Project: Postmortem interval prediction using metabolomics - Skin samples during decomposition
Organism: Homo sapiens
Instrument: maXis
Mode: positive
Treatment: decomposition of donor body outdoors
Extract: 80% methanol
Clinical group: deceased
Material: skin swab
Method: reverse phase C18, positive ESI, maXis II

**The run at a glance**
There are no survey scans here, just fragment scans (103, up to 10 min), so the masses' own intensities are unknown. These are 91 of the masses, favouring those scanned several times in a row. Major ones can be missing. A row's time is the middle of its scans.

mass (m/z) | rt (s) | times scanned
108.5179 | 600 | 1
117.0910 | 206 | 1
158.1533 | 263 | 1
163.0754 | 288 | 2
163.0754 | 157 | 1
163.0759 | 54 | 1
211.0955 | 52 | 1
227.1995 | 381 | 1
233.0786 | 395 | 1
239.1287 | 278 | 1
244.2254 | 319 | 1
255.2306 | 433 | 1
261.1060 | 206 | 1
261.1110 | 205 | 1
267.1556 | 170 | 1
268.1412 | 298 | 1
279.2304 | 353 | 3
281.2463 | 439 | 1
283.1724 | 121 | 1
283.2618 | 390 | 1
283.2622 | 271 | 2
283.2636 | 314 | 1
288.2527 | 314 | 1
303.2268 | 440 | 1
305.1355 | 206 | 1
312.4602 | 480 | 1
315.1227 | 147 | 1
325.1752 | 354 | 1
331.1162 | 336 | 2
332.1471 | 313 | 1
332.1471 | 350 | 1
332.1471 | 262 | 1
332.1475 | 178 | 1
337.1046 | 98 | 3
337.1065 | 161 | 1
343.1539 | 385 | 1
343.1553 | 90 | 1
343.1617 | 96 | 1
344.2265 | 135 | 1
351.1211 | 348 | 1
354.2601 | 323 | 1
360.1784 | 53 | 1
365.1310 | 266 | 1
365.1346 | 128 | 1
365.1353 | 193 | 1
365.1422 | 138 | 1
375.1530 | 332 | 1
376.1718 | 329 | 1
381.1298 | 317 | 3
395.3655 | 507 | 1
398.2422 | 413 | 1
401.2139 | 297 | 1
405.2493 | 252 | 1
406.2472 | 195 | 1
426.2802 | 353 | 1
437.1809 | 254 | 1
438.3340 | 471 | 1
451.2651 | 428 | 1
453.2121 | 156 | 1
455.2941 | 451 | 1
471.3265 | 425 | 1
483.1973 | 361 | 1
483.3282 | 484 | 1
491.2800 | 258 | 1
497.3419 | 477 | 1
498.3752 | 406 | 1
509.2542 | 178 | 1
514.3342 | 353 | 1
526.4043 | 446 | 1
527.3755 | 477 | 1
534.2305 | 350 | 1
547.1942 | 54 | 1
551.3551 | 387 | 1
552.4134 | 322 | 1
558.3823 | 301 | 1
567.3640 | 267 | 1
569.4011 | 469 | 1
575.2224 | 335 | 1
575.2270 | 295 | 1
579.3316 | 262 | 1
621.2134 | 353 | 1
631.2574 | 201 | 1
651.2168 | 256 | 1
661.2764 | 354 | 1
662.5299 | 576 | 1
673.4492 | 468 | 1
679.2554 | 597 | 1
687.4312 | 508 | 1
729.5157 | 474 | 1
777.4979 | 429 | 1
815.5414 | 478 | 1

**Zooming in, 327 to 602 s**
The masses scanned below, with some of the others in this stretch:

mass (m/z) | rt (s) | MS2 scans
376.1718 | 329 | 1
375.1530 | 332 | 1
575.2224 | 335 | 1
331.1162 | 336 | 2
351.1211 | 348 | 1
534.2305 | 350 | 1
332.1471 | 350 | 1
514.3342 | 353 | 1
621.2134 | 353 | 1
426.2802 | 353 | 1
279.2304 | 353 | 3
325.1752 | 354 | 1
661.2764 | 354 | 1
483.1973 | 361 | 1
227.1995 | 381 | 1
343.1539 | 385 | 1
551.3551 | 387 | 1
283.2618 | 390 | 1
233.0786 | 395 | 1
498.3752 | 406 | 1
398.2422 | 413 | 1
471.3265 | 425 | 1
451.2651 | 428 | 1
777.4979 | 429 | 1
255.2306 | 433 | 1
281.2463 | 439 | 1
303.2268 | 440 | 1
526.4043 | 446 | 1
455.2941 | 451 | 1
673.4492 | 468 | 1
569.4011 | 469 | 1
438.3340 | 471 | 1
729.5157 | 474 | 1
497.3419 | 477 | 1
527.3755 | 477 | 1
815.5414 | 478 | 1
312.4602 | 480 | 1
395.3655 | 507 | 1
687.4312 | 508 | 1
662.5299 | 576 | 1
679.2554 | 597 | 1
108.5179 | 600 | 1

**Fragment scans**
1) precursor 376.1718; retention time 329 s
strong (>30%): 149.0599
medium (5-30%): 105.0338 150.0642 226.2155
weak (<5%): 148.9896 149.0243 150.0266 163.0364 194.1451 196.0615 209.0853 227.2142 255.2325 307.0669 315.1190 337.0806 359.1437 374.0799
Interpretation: Likely Triethylene glycol dibenzoate, O=C(OCCOCCOCCOC(=O)c1ccccc1)c1ccccc1 (C20H22O6, [M+NH4]+). This scan alone may not settle the call. (p = 0.70).
Chance of each structure for C20H22O6 [M+NH4]+: 70% Triethylene glycol dibenzoate, O=C(OCCOCCOCCOC(=O)c1ccccc1)c1ccccc1; 30% something else
Peak assignments: 149.0599: C9H9O2+; 149.0243: C8H5O3+; 105.0338: C7H5O+ benzoyl

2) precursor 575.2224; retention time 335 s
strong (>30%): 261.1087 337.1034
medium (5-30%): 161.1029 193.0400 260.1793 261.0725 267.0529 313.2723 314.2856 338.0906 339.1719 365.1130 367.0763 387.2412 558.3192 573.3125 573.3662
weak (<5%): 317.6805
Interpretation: Ion C31H36NaO9+, likely [M+Na]+ of C31H36O9; structure open. This scan alone may not settle the call. (p = 0.71).
Peak assignments: 367.0763: C18H16NaO7+; 365.1130: C23H18NaO3+; 337.1034: C18H18NaO5+; 267.0529: C12H11O7+; 261.1087: C13H18NaO4+

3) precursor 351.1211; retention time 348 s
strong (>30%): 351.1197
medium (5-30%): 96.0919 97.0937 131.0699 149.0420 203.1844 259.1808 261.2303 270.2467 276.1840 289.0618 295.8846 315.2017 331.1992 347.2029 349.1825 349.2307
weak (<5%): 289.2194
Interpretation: Ion formula probably C19H20NaO5+. This ion alone may not settle the call.

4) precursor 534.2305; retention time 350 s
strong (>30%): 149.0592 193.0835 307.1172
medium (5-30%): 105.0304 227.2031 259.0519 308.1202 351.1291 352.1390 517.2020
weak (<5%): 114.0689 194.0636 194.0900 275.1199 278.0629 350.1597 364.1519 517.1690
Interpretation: Ion C27H36NO10+, likely [M+NH4]+ of C27H32O10; structure open. (p = 0.89). Likely class: Benzene and substituted derivatives.
Chance of each structure for C27H32O10 [M+NH4]+: 20% O=C(CCCC(=O)OCCOCCOC(=O)c1ccccc1)OCCOCCOC(=O)c1ccccc1 (in silico); 80% something else
Peak assignments: 517.2020: C27H33O10+ (NH3 lost); 352.1390: C17H22NO7+; 351.1291: C14H23O10+; 350.1597: C18H24NO6+; 307.1172: C16H19O6+; 227.2031: C14H27O2+; 149.0592: C9H9O2+

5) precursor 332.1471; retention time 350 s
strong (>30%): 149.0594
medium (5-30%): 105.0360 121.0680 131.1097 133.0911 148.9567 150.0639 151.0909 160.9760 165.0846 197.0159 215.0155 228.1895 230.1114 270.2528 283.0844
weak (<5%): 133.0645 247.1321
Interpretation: Ion C18H22NO5+, likely [M+NH4]+ of C18H18O5; structure open. This scan alone may not settle the call. (p = 0.71).
Chance of each structure for C18H18O5 [M+NH4]+: 32% Diethylene glycol dibenzoate, O=C(OCCOCCOC(=O)c1ccccc1)c1ccccc1; 68% something else
Peak assignments: 247.1321: C15H19O3+ (C3H3NO2 lost); 149.0594: C9H9O2+; 133.0645: C9H9O+

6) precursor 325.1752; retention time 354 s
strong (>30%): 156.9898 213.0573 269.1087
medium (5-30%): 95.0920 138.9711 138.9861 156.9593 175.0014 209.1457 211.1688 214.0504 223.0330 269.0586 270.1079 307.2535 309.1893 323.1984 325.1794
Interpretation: Ion formula probably C14H30O6P+. This scan alone may not settle the call. Much of the strong signal is not assigned to this ion.

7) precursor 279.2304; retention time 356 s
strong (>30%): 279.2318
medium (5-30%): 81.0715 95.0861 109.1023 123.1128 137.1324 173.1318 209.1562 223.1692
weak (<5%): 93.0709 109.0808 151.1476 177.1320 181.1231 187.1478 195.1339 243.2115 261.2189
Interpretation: Ion formula C18H31O2+; adduct and structure open. (p = 1.00). Likely class: Fatty Acyls.
Peak assignments: 279.2318: C18H31O2+ (precursor); 261.2189: C18H29O+ (H2O lost); 243.2115: C18H27+ (2 H2O lost); 223.1692: C14H23O2+ (C4H8 lost); 181.1231: C11H17O2+ (C7H14 lost); 151.1476: C11H19+; 137.1324: C10H17+; 109.1023: C8H13+; 95.0861: C7H11+; 93.0709: C7H9+; 81.0715: C6H9+

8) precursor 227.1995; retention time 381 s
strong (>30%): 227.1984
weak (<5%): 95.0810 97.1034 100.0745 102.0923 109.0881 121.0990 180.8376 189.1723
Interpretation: Ion formula C14H27O2+; adduct and structure open. This scan alone may not settle the call.

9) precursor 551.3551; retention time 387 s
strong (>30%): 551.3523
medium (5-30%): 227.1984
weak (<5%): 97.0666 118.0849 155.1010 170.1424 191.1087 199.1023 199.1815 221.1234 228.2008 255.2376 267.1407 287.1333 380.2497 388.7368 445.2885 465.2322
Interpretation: Small ions: 118.0849 C5H12NO2+, 97.0666 C6H9O+.

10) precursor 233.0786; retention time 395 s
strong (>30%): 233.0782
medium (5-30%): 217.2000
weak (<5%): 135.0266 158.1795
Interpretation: Ion formula C11H14NaO4+; adduct and structure open. This ion alone may not settle the call.

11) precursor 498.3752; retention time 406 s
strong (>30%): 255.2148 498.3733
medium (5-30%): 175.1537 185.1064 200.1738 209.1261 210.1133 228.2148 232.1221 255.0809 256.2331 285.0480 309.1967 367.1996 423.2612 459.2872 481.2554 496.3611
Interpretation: Ion formula probably C28H52NO6+. This scan alone may not settle the call.

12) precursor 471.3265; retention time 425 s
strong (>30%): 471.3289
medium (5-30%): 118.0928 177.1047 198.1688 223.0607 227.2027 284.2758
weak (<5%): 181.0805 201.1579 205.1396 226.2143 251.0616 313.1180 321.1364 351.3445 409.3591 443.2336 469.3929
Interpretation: Ion formula probably C24H48NaO7+. This ion alone may not settle the call.

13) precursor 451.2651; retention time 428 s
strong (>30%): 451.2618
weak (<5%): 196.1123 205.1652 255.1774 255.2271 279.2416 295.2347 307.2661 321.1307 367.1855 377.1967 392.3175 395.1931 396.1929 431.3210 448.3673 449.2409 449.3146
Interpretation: Ion formula probably C23H40NaO7+. This ion alone may not settle the call.

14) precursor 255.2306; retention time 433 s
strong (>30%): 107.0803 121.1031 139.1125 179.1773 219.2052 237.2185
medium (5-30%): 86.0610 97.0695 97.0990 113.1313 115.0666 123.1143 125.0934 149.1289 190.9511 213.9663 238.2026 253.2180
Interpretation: Ion formula C16H31O2+; adduct and structure open. Much of the strong signal is not assigned to this ion.

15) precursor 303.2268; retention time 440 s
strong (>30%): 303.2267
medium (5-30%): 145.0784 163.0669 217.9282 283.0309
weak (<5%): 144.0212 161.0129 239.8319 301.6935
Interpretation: Ion formula C18H32NaO2+; adduct and structure open. This ion alone may not settle the call.

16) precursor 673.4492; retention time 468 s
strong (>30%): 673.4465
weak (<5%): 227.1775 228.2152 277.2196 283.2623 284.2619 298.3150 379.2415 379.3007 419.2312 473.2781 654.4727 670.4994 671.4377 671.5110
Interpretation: Ion formula probably C34H66NaO11+. This ion alone may not settle the call.

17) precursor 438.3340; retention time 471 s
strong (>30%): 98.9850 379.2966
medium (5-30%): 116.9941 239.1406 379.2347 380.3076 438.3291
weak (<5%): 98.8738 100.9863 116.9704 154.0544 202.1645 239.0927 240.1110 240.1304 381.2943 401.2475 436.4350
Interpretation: Ion formula probably C22H49NO5P+. (p = 0.57).
Chance of each structure for C22H45O5P [M+NH4]+: 46% didecoxyphosphoryl acetate, CCCCCCCCCCOP(=O)(OCCCCCCCCCC)OC(C)=O; 54% something else
Peak assignments: 379.2966: C20H44O4P+ (C2H5NO lost); 98.9850: H4O4P+

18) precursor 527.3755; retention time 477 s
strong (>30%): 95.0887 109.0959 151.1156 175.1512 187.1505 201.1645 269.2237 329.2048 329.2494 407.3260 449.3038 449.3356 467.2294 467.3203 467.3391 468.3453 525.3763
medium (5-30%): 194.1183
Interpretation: Ion formula C33H51O5+; adduct and structure open. This scan alone may not settle the call. Much of the strong signal is not assigned to this ion.

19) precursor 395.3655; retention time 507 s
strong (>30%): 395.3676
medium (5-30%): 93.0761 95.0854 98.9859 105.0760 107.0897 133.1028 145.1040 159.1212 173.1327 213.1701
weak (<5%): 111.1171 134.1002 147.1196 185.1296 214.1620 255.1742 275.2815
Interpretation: Ion formula probably C29H47+. This scan alone may not settle the call.

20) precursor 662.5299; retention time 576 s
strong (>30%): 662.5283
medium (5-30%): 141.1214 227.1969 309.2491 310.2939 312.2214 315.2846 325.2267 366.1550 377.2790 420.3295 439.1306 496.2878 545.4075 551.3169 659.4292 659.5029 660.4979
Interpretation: Not annotated.

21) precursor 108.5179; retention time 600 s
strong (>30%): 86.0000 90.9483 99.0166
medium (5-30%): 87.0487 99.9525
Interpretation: Likely inorganic or metal-containing ion. This scan alone may not settle the call. (p = 0.77)

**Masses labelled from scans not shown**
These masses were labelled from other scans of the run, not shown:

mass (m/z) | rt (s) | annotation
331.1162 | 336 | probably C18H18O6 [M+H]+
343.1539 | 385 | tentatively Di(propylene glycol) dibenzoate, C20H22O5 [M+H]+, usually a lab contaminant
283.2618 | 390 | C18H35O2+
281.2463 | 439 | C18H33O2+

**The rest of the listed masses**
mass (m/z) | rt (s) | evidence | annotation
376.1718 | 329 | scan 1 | likely Triethylene glycol dibenzoate, C20H22O6 [M+NH4]+, usually a lab contaminant
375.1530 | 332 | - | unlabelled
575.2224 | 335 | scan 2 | probably C31H36O9 [M+Na]+
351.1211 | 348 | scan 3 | tentatively C19H20NaO5+
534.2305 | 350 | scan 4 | probably C27H32O10 [M+NH4]+
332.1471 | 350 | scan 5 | probably C18H18O5 [M+NH4]+
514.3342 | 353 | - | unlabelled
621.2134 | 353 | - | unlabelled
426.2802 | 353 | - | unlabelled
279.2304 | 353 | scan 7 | C18H31O2+
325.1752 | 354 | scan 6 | tentatively C14H30O6P+ (the spectrum may be mixed)
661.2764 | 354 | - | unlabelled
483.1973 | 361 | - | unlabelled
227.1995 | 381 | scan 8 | probably C14H27O2+
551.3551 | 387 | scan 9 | unlabelled
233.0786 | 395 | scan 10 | probably C11H14NaO4+
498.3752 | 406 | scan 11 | tentatively C28H52NO6+
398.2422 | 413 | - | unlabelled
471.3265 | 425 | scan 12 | tentatively C24H48NaO7+
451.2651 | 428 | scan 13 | tentatively C23H40NaO7+
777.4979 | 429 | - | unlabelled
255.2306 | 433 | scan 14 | probably C16H31O2+ (the spectrum may be mixed)
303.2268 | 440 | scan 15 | probably C18H32NaO2+
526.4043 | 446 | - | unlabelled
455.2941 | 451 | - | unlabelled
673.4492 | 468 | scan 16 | tentatively C34H66NaO11+
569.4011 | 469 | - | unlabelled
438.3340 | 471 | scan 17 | tentatively C22H49NO5P+
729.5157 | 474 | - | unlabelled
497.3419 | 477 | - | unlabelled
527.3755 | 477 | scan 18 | probably C33H51O5+ (the spectrum may be mixed)
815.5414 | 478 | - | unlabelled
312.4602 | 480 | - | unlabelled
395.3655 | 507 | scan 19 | tentatively C29H47+
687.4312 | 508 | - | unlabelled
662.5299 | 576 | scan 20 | unlabelled
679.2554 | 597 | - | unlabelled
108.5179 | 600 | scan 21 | probably an inorganic or metal-containing ion